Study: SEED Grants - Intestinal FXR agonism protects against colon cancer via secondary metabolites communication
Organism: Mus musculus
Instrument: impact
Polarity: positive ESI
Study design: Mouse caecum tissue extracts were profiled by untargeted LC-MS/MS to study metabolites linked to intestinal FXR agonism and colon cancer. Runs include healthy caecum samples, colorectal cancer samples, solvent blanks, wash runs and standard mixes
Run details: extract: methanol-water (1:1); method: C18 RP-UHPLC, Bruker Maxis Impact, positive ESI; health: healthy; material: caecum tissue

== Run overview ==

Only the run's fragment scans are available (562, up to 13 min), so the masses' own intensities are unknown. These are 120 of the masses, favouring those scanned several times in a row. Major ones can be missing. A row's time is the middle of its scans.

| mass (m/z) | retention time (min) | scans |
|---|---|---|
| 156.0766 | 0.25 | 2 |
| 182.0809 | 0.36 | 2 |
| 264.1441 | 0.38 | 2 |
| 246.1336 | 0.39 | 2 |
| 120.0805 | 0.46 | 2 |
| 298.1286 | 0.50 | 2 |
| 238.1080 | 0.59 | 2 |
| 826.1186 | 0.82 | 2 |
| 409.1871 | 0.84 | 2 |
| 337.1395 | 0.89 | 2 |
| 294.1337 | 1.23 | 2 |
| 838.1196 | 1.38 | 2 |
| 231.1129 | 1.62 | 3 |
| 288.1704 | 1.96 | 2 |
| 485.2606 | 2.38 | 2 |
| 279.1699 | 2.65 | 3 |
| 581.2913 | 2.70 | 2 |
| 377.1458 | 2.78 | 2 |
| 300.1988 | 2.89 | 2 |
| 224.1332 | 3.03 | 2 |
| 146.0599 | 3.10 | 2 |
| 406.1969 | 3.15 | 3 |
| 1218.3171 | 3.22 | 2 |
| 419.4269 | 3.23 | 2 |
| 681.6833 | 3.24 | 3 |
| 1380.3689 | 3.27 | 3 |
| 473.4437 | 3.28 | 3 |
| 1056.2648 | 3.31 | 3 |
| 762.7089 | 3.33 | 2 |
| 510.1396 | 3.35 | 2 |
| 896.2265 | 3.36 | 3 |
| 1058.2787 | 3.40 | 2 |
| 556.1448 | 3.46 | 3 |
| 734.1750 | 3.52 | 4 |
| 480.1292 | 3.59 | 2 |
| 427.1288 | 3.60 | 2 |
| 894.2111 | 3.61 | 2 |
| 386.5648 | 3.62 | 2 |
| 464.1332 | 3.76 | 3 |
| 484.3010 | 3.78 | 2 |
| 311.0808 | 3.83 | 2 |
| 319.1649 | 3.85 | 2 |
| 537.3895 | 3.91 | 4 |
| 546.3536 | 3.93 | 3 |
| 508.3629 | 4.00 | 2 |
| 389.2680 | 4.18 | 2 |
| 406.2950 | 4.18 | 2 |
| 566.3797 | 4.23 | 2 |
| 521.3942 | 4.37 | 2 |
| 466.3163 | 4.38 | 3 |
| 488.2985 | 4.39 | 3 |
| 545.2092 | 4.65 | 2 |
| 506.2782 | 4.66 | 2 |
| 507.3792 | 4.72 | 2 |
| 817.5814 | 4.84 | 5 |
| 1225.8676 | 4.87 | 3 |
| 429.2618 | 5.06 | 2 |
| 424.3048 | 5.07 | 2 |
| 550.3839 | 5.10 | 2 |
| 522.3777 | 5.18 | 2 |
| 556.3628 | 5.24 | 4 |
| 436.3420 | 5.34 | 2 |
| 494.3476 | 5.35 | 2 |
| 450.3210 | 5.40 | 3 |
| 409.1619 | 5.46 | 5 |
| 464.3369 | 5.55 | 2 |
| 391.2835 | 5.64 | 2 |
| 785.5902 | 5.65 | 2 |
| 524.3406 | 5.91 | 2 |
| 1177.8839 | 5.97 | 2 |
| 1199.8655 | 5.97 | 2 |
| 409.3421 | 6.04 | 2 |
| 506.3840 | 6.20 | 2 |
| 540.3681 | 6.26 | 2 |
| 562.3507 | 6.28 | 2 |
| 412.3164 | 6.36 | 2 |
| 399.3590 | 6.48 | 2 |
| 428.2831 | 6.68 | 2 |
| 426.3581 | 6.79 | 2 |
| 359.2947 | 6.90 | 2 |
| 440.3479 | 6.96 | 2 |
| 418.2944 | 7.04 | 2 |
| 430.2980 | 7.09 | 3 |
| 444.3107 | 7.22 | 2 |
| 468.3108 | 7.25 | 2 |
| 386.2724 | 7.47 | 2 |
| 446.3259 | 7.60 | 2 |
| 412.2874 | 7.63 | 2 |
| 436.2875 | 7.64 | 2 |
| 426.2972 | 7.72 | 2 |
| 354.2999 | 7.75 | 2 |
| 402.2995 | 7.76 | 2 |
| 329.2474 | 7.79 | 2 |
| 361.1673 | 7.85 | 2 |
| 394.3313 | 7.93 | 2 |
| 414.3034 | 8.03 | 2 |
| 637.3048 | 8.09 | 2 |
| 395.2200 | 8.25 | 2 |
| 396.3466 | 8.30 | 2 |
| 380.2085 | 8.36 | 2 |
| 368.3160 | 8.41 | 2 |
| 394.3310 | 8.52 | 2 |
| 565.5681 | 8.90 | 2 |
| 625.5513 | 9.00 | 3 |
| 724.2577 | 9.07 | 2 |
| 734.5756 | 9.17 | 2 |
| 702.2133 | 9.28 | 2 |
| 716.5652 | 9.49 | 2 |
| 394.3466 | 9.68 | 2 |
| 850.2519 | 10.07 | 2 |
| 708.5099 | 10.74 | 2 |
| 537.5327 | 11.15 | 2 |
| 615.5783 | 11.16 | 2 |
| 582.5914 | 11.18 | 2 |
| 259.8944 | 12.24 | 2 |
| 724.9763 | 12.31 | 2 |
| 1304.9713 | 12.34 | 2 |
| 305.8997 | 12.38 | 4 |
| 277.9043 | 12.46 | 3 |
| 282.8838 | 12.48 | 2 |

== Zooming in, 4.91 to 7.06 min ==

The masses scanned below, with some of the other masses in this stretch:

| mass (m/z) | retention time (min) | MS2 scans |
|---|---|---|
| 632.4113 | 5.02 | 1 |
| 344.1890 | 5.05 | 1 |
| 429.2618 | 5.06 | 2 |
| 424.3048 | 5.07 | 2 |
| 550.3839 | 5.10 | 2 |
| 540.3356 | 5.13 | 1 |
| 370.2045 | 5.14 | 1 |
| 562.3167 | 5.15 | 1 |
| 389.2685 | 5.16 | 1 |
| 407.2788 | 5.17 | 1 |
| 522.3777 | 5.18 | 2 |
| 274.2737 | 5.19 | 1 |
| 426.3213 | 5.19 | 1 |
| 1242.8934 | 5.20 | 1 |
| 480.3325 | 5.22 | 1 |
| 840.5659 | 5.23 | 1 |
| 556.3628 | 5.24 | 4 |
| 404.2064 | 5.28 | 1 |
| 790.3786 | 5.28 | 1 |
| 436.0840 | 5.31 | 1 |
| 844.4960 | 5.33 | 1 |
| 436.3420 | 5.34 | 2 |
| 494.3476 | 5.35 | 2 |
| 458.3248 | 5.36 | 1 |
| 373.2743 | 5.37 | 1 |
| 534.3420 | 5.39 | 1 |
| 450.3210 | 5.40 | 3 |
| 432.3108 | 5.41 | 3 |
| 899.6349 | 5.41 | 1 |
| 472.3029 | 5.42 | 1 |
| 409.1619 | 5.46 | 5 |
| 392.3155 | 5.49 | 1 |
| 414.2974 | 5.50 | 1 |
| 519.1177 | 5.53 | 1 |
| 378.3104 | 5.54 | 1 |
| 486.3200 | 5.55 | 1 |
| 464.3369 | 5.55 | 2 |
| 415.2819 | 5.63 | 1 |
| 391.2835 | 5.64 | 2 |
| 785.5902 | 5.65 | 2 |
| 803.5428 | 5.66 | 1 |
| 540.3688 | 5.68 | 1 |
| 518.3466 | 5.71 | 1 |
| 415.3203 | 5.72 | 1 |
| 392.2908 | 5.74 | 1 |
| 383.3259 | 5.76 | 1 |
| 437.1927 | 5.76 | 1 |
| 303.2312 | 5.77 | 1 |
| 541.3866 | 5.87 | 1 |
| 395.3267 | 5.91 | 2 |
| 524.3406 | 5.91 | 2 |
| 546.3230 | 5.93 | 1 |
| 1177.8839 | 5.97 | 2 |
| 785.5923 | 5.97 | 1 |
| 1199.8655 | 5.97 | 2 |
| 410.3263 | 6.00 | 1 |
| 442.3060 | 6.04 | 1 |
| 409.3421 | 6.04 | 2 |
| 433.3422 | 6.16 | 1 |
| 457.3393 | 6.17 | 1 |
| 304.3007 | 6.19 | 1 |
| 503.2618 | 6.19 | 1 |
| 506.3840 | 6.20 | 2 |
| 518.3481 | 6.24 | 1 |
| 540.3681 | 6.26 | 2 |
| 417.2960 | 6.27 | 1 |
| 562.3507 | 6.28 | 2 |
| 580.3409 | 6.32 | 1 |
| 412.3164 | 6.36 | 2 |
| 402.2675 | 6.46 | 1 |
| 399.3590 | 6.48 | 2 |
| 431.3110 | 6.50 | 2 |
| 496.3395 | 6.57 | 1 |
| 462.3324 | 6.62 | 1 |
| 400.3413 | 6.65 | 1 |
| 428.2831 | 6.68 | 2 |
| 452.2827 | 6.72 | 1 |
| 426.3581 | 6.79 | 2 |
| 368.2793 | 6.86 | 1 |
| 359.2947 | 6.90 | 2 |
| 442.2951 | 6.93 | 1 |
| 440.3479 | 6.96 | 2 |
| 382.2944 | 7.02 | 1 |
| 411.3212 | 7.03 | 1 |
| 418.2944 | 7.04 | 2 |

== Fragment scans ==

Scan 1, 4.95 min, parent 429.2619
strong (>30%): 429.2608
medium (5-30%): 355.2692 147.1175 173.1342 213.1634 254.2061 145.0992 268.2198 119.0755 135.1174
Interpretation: Best ion formula, uncertain: C24H38NaO5+. This scan alone may not settle the call.

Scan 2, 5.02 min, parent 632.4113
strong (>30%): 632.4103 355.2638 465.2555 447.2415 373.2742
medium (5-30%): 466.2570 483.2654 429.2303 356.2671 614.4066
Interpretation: No formula scored well. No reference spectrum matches.

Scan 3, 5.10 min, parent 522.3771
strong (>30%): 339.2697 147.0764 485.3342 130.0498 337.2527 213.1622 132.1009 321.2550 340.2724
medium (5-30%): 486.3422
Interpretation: Ion formula C30H52NO6+; adduct and structure open. This scan alone may not settle the call. Much of the strong signal is not assigned to this ion.

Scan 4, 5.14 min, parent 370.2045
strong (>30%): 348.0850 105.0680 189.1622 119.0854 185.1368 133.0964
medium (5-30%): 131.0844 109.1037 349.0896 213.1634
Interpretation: Fragments with one fitting formula: 133.0964 C5H13N2O2+, 119.0854 C9H11+. No formula scored well. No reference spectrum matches.

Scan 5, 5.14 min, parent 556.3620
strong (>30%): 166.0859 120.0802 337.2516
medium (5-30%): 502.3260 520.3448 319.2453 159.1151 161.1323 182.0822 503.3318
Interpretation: Tentatively Phe-CA, CC(CCC(=O)NC(Cc1ccccc1)C(=O)O)C1CCC2C3C(O)CC4CC(O)CCC4(C)C3CC(O)C12C or a related isomer (C33H49NO6, [M+H]+). This scan alone may not settle the call. Confidence 0.55.
Peak formulas, by exact mass: m/z 120.0802 C8H10N+ | m/z 161.1323 C12H17+ | m/z 166.0859 C9H12NO2+ | m/z 337.2516 C24H33O+

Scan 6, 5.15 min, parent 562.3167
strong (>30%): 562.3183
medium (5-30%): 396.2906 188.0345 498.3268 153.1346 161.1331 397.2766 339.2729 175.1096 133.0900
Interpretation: Best ion formula, uncertain: C29H49NNaO6S+. Confidence 0.83. Likely class: Steroids and steroid derivatives.
Peak formulas, by exact mass: m/z 161.1331 C12H17+ | m/z 175.1096 C10H16NaO+ | m/z 396.2906 C21H43NNaO2S+ | m/z 397.2766 C23H41O3S+ | m/z 562.3183 C29H49NNaO6S+ (precursor)

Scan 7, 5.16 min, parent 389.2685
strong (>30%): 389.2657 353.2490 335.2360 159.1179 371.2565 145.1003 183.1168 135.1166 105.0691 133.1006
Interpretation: Ion formula C24H37O4+; adduct and structure open.

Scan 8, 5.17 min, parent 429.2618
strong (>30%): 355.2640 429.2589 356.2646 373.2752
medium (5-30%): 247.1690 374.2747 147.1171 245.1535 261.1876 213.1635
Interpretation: Best ion formula, uncertain: C24H38NaO5+.

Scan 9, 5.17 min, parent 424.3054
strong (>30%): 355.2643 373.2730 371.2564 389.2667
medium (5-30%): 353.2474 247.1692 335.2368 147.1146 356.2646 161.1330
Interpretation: Best ion formula, uncertain: C24H42NO5+. Confidence 0.75.
Peak formulas, by exact mass: m/z 161.1330 C12H17+ | m/z 247.1692 C16H23O2+ | m/z 335.2368 C24H31O+ | m/z 353.2474 C24H33O2+ | m/z 371.2564 C24H35O3+ | m/z 389.2667 C24H37O4+

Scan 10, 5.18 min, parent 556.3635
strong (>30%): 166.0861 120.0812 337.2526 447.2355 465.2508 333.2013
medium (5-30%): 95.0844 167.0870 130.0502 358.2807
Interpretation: Best ion formula, uncertain: C33H50NO6+.

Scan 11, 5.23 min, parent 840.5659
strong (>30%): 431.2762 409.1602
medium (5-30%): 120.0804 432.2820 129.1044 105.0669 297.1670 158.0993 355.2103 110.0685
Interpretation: Fragments with one fitting formula: 120.0804 C8H10N+. Possible markers: 120.0804 (phenylalanine immonium). No formula scored well. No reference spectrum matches.

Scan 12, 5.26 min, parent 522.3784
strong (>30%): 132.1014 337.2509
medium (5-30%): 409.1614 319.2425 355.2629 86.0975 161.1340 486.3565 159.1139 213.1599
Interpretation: Ion formula C30H52NO6+; adduct and structure open. This scan alone may not settle the call. Much of the strong signal is not assigned to this ion.

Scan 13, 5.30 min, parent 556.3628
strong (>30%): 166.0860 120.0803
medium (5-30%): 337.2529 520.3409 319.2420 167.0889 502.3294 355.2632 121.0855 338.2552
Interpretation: Likely Phe-CA, CC(CCC(=O)NC(Cc1ccccc1)C(=O)O)C1CCC2C3C(O)CC4CC(O)CCC4(C)C3CC(O)C12C (C33H49NO6, [M+H]+). Confidence 0.78. Likely class: Steroids and steroid derivatives.
Peak formulas, by exact mass: m/z 120.0803 C8H10N+ phenylalanine immonium | m/z 166.0860 C9H12NO2+ (*NC(Cc1ccccc1)C(=O)O) | m/z 319.2420 C24H31+ | m/z 337.2529 C24H33O+ | m/z 355.2632 C24H35O2+ | m/z 502.3294 C33H44NO3+ | m/z 520.3409 C33H46NO4+
Possible structures for C33H49NO6 [M+H]+ (probability): Phe-CA, CC(CCC(=O)NC(Cc1ccccc1)C(=O)O)C1CCC2C3C(O)CC4CC(O)CCC4(C)C3CC(O)C12C, p=0.78 | something else, p=0.22

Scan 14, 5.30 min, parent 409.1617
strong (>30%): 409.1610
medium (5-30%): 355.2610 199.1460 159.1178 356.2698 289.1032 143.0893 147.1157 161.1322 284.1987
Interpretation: Best ion formula, uncertain: C22H26NaO6+.

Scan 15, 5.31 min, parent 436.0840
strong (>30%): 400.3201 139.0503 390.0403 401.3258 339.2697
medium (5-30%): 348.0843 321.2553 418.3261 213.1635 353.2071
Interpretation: Best ion formula, uncertain: C23H18NO6S+. This scan alone may not settle the call. Much of the strong signal is not assigned to this ion.

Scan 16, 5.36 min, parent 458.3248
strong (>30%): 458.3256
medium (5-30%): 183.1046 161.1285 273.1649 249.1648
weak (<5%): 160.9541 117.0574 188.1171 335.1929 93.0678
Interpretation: Ion formula C26H45NNaO4+; adduct and structure open. This ion alone may not settle the call.

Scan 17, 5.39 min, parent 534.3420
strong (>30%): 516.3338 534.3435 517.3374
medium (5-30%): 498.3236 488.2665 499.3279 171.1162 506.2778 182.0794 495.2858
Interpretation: C30H48NO7+; most likely C30H47NO7 as [M+H]+. No structure assigned.

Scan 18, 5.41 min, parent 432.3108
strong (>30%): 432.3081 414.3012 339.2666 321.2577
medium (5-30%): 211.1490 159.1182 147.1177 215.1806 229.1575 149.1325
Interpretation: Ion formula C26H42NO4+; adduct and structure open. May be an in-source fragment.

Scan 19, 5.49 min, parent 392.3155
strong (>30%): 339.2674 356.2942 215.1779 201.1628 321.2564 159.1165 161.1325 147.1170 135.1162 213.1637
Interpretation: Tentatively CC(CCC(N)=O)C1CCC2C3CCC4CC(O)CCC4(C)C3CC(O)C12C or a related isomer (C24H41NO3, [M+H]+). Confidence 0.52. Likely class: Steroids and steroid derivatives. This scan alone may not settle the call.
Peak formulas, by exact mass: m/z 135.1162 C10H15+ | m/z 147.1170 C11H15+ | m/z 159.1165 C12H15+ | m/z 161.1325 C12H17+ | m/z 201.1628 C15H21+ | m/z 213.1637 C16H21+ | m/z 321.2564 C24H33+ | m/z 339.2674 C24H35O+ | m/z 356.2942 C24H38NO+
Possible structures for C24H41NO3 [M+H]+ (probability): CC(CCC(N)=O)C1CCC2C3CCC4CC(O)CCC4(C)C3CC(O)C12C, p=0.31 | CC(CCC(N)=O)C1CCC2C3C(O)CC4CC(O)CCC4(C)C3CCC12C, p=0.09 | something else, p=0.60

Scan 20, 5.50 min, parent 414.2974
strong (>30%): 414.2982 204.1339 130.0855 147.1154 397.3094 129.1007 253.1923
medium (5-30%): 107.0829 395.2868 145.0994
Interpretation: Comes out with scan 19, and together they fit one molecule, C24H41NO3, as [M+H]+ there and [M+Na]+ here. That would make the ion C24H41NNaO3+.

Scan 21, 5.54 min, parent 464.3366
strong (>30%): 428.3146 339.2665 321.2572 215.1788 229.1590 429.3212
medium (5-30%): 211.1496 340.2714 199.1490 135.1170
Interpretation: [M+H]+ of C27H45NO5: Ala-DCA, CC(NC(=O)CCC(C)C1CCC2C3CCC4CC(O)CCC4(C)C3CC(O)C12C)C(=O)O, or an isomer much like it. Confidence 0.96. Likely class: Steroids and steroid derivatives.
Peak formulas, by exact mass: m/z 135.1170 C10H15+ | m/z 215.1788 C16H23+ | m/z 229.1590 C16H21O+ | m/z 321.2572 C24H33+ | m/z 339.2665 C24H35O+ | m/z 428.3146 C27H42NO3+
Possible structures for C27H45NO5 [M+H]+ (probability): Ala-DCA, CC(NC(=O)CCC(C)C1CCC2C3CCC4CC(O)CCC4(C)C3CC(O)C12C)C(=O)O, p=0.17 | CC(CCC(=O)N(C)CC(=O)O)C1CCC2C3C(O)CC4CCCCC4(C)C3CC(O)C12C, p=0.04 | CC(CCC(=O)N(C)CC(=O)O)C1CCC2C3CCC4CC(O)CCC4(C)C3CC(O)C12C, p=0.03 | something else, p=0.76

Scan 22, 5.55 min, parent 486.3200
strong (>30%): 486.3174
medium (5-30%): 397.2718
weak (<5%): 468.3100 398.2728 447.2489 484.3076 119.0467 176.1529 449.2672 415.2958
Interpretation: Appears at about the same time as scan 21, and together they fit one molecule, C27H45NO5, as [M+H]+ there and [M+Na]+ here. The ion is then C27H45NNaO5+.

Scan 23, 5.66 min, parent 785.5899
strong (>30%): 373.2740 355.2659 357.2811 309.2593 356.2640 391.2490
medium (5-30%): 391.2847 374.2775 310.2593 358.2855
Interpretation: Ion formula C48H81O8+; adduct and structure open. This scan alone may not settle the call.

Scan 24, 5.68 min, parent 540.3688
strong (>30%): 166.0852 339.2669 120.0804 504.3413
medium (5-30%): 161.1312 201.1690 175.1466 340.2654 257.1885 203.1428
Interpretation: C33H50NO5+; most likely C33H49NO5 as [M+H]+. No structure assigned. Confidence 0.75. Likely class: Steroids and steroid derivatives. This scan alone may not settle the call.
Peak formulas, by exact mass: m/z 120.0804 C8H10N+ | m/z 161.1312 C12H17+ | m/z 166.0852 C9H12NO2+ | m/z 203.1428 C14H19O+ | m/z 339.2669 C24H35O+
Possible structures for C33H49NO5 [M+H]+ (probability): Phenylalanine conjugated chenodeoxycholic acid, CC(CCC(=O)NC(Cc1ccccc1)C(=O)O)C1CCC2C3C(O)CC4CC(O)CCC4(C)C3CCC12C, p=0.19 | Phe-DCA, CC(CCC(=O)NC(Cc1ccccc1)C(=O)O)C1CCC2C3CCC4CC(O)CCC4(C)C3CC(O)C12C, p=0.13 | something else, p=0.68

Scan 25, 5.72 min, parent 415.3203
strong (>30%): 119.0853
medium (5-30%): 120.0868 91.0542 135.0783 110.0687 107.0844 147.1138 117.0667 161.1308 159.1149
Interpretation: Ion formula C27H43O3+; adduct and structure open. This scan alone may not settle the call. Confidence 0.98.
Peak formulas, by exact mass: m/z 91.0542 C7H7+ | m/z 107.0844 C8H11+ | m/z 119.0853 C9H11+

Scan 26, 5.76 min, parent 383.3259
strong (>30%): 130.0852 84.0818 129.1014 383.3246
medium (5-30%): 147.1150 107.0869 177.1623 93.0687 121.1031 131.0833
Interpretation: Tentatively the lipid FA 16:1 amide of lysine (C22H42N2O3, [M+H]+). Confidence 0.61.
Peak formulas, by exact mass: m/z 129.1014 C6H13N2O+ | m/z 130.0852 C6H12NO2+ | m/z 383.3246 C22H43N2O3+ (precursor)

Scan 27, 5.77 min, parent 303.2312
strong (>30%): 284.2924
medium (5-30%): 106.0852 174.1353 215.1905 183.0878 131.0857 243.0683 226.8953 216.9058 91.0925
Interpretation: Best ion formula, uncertain: C20H31O2+. This scan alone may not settle the call.

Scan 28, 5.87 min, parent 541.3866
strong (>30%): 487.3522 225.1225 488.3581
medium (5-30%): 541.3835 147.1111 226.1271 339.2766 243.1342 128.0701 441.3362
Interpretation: Fragments with one fitting formula: 128.0701 C6H10NO2+. No formula scored well. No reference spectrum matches.

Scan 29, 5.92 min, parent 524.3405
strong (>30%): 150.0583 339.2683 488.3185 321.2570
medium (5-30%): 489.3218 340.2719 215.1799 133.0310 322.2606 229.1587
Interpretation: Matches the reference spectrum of Met-DCA. Formula C29H49NO5S, ion [M+H]+, structure C1CC(C(C)CCC(=O)NC(CCSC)C(=O)O)C2(C)C(O)CC3C(CCC4CC(O)CCC43C)C12.
Peak formulas, by exact mass: m/z 133.0310 C5H9O2S+ (*C(CCSC)C(=O)O) | m/z 150.0583 C5H12NO2S+ (*NC(CCSC)C(=O)O) | m/z 215.1799 C16H23+ | m/z 229.1587 C16H21O+ | m/z 339.2683 C24H35O+ | m/z 488.3185 C29H46NO3S+

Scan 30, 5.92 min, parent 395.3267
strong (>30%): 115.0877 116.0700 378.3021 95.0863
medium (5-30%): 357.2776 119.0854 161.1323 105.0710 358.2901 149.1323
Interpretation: Ion formula C23H43N2O3+; adduct and structure open.

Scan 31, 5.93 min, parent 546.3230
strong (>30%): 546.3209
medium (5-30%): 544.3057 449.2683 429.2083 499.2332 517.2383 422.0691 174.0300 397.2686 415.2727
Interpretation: Comes out with scan 29, and the two masses fit one molecule, C29H49NO5S, as [M+H]+ there and [M+Na]+ here. The ion is then C29H49NNaO5S+.

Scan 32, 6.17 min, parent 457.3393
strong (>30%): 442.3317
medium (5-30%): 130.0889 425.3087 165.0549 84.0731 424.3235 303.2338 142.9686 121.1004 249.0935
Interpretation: Best ion formula, uncertain: C26H46N2NaO3+. This ion alone may not settle the call.

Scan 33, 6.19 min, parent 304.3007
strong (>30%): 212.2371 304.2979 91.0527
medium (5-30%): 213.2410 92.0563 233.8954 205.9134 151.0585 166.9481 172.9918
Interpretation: Best ion formula, uncertain: C21H38N+. Confidence 0.90. Likely class: Benzene and substituted derivatives. This scan alone may not settle the call.
Peak formulas, by exact mass: m/z 212.2371 C14H30N+ | m/z 304.2979 C21H38N+ (precursor)

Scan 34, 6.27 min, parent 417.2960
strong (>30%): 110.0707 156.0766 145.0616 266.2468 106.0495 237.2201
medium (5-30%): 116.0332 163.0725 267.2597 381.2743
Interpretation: Ion formula C21H41N2O6+; adduct and structure open. This scan alone may not settle the call.

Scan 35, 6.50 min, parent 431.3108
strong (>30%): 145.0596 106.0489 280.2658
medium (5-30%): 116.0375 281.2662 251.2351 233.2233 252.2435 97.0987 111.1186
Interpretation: C22H43N2O6+; most likely C22H42N2O6 as [M+H]+. No structure assigned. Confidence 0.90. Likely class: Carboxylic acids and derivatives. This scan alone may not settle the call.
Peak formulas, by exact mass: m/z 106.0489 C3H8NO3+ | m/z 116.0375 C7H4N2+• | m/z 145.0596 C5H9N2O3+
Possible structures for C22H42N2O6 [M+H]+ (probability): N-3-hydroxy-13-methyl-hexadecanoyl glycyl-serine, CC(C)CCCCCCCCCCCC(O)CC(=O)NCC(=O)NC(CO)C(=O)O, p=0.27 | CCCCCCCCCCCCCCC(O)CC(=O)NCC(=O)NC(CO)C(=O)O (in silico), p=0.04 | something else, p=0.69

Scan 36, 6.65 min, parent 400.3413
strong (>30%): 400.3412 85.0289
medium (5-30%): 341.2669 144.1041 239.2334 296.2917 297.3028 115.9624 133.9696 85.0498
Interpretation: Ion formula C23H46NO4+; adduct and structure open.

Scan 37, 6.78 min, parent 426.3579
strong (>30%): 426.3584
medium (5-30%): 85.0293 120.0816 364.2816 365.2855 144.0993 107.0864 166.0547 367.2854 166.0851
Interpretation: Ion formula C25H48NO4+; adduct and structure open. This scan alone may not settle the call.

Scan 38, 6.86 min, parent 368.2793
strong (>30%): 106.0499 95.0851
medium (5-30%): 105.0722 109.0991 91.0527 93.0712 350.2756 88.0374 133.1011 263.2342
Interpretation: Ion formula C21H38NO4+; adduct and structure open. This scan alone may not settle the call. Confidence 0.98.
Peak formulas, by exact mass: m/z 95.0851 C7H11+ | m/z 106.0499 C3H8NO3+ | m/z 133.1011 C10H13+

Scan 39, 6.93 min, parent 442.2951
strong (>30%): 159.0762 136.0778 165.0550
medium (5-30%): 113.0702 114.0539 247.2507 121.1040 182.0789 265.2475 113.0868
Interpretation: C27H40NO4+; most likely C27H39NO4 as [M+H]+. No structure assigned. Much of the strong signal is not assigned to this ion.

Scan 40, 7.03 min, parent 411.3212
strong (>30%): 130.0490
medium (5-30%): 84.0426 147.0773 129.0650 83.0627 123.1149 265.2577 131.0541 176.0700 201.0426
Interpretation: Tentatively the lipid FA 18:1 amide of glutamine (C23H42N2O4, [M+H]+). Confidence 0.50.
Peak formulas, by exact mass: m/z 129.0650 C5H9N2O2+ | m/z 130.0490 C5H8NO3+ | m/z 176.0700 C10H10NO2+

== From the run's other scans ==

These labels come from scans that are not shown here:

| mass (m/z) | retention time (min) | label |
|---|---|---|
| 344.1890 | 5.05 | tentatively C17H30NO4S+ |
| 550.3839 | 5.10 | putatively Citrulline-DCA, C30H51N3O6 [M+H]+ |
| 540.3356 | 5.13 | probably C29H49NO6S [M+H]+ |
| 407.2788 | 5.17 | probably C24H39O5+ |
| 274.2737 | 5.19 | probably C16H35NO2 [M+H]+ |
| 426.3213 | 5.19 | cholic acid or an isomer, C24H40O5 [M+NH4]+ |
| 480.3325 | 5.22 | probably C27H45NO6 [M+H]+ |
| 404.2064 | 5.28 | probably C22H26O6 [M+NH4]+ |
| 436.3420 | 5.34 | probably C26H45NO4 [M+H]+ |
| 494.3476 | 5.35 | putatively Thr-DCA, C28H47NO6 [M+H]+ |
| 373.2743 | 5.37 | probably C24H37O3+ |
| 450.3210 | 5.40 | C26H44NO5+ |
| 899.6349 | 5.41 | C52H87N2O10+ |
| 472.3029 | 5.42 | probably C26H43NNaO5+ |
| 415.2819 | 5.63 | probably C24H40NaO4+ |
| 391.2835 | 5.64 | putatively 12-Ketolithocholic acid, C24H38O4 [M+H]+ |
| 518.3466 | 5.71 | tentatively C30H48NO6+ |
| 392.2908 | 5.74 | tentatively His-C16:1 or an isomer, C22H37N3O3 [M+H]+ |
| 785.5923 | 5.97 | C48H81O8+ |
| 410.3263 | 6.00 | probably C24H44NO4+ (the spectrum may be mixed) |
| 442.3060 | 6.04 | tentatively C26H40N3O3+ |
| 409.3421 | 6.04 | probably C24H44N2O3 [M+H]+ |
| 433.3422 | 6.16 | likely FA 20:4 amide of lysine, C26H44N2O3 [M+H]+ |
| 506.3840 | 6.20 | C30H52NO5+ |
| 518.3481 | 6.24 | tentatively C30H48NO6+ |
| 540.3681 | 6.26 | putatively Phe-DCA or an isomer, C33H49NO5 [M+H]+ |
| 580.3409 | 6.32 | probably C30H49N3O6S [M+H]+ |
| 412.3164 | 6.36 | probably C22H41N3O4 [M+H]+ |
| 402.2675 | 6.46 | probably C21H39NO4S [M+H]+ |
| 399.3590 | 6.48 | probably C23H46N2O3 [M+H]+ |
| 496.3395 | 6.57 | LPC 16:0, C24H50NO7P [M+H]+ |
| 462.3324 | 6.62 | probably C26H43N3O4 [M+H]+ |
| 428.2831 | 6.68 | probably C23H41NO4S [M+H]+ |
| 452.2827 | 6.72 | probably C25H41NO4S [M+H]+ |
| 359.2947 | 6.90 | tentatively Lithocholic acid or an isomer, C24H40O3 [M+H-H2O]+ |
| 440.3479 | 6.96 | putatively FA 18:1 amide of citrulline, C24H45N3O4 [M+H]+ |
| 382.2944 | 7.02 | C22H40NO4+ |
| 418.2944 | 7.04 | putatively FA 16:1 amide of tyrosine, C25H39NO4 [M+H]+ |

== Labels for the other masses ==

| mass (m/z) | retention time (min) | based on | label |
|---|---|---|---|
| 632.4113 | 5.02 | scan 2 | no label |
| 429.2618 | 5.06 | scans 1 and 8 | tentatively C24H38NaO5+ |
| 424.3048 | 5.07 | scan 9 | tentatively C24H42NO5+ |
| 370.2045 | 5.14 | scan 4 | no label |
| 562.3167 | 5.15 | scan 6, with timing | probably [M+Na]+ of the molecule that gives 540.3356 (C29H49NO6S) |
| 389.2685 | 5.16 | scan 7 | probably C24H37O4+ |
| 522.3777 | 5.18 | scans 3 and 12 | probably C30H52NO6+ (the spectrum may be mixed) |
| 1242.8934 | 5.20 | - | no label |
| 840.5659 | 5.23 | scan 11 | no label |
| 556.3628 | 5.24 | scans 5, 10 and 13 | likely Phe-CA, C33H49NO6 [M+H]+ |
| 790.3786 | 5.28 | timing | probably [2M+NH4]+ of the molecule that gives 404.2064 (C22H26O6) |
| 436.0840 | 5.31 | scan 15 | tentatively C23H18NO6S+ (the spectrum may be mixed) |
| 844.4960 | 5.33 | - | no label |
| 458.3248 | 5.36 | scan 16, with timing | probably [M+Na]+ of the molecule that gives 436.3420 (C26H45NO4) |
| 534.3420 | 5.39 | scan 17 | probably C30H47NO7 [M+H]+ |
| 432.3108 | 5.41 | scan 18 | probably C26H42NO4+ |
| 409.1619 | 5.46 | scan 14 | tentatively C22H26NaO6+ |
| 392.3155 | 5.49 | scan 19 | tentatively CC(CCC(N)=O)C1CCC2C3CCC4CC(O)CCC4(C)C3CC(O)C12C or an isomer, C24H41NO3 [M+H]+ |
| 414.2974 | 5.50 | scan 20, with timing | probably [M+Na]+ of the molecule that gives 392.3155 (C24H41NO3) |
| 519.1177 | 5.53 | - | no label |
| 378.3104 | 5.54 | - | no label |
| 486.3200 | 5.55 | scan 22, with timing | probably [M+Na]+ of the molecule that gives 464.3369 (Ala-DCA or an isomer) |
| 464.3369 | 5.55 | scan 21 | Ala-DCA or an isomer, C27H45NO5 [M+H]+ |
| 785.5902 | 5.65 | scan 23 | probably C48H81O8+ |
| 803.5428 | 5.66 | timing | probably [2M+Na]+ of the molecule that gives 391.2835 (putatively 12-Ketolithocholic acid) |
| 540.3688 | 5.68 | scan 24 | probably C33H49NO5 [M+H]+ |
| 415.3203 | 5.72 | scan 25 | probably C27H43O3+ |
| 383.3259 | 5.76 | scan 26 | tentatively FA 16:1 amide of lysine, C22H42N2O3 [M+H]+ |
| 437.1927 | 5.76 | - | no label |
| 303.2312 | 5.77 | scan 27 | tentatively C20H31O2+ |
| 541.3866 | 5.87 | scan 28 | no label |
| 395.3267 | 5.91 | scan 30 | probably C23H43N2O3+ |
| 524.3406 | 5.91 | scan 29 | putatively Met-DCA, C29H49NO5S [M+H]+ |
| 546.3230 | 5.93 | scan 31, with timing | probably [M+Na]+ of the molecule that gives 524.3406 (putatively Met-DCA) |
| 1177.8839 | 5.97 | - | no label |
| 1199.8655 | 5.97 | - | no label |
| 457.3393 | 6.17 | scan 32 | tentatively C26H46N2NaO3+ |
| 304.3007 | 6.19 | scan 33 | tentatively C21H38N+ |
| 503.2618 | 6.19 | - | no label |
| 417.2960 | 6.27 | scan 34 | probably C21H41N2O6+ |
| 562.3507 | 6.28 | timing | probably [M+Na]+ of the molecule that gives 540.3681 (putatively Phe-DCA or an isomer) |
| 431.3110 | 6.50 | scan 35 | probably C22H42N2O6 [M+H]+ |
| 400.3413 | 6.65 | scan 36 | probably C23H46NO4+ |
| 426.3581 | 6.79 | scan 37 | probably C25H48NO4+ |
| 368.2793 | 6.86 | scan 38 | probably C21H38NO4+ |
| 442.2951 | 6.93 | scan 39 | probably C27H39NO4 [M+H]+ (the spectrum may be mixed) |
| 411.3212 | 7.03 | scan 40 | tentatively FA 18:1 amide of glutamine, C23H42N2O4 [M+H]+ |

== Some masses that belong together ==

- At 5.13 min, 2 masses probably come from one molecule, C29H49NO6S: 540.3356 [M+H]+ and 562.3167 [M+Na]+.
- At 5.28 min, 2 masses probably come from one molecule, C22H26O6: 404.2064 [M+NH4]+ and 790.3786 [2M+NH4]+.
- At 5.34 min, 2 masses probably come from one molecule, C26H45NO4: 436.3420 [M+H]+ and 458.3248 [M+Na]+.
- At 5.49 min, 2 masses probably come from one molecule, tentatively CC(CCC(N)=O)C1CCC2C3CCC4CC(O)CCC4(C)C3CC(O)C12C or an isomer (C24H41NO3): 392.3155 [M+H]+ and 414.2974 [M+Na]+.
- At 5.55 min, 2 masses probably come from one molecule, Ala-DCA or an isomer (C27H45NO5): 464.3369 [M+H]+ and 486.3200 [M+Na]+.
- At 5.64 min, 2 masses probably come from one molecule, putatively 12-Ketolithocholic acid (C24H38O4): 391.2835 [M+H]+ and 803.5428 [2M+Na]+.
- At 5.91 min, 2 masses probably come from one molecule, putatively Met-DCA (C29H49NO5S): 524.3406 [M+H]+ and 546.3230 [M+Na]+.
- At 6.26 min, 2 masses probably come from one molecule, putatively Phe-DCA or an isomer (C33H49NO5): 540.3681 [M+H]+ and 562.3507 [M+Na]+.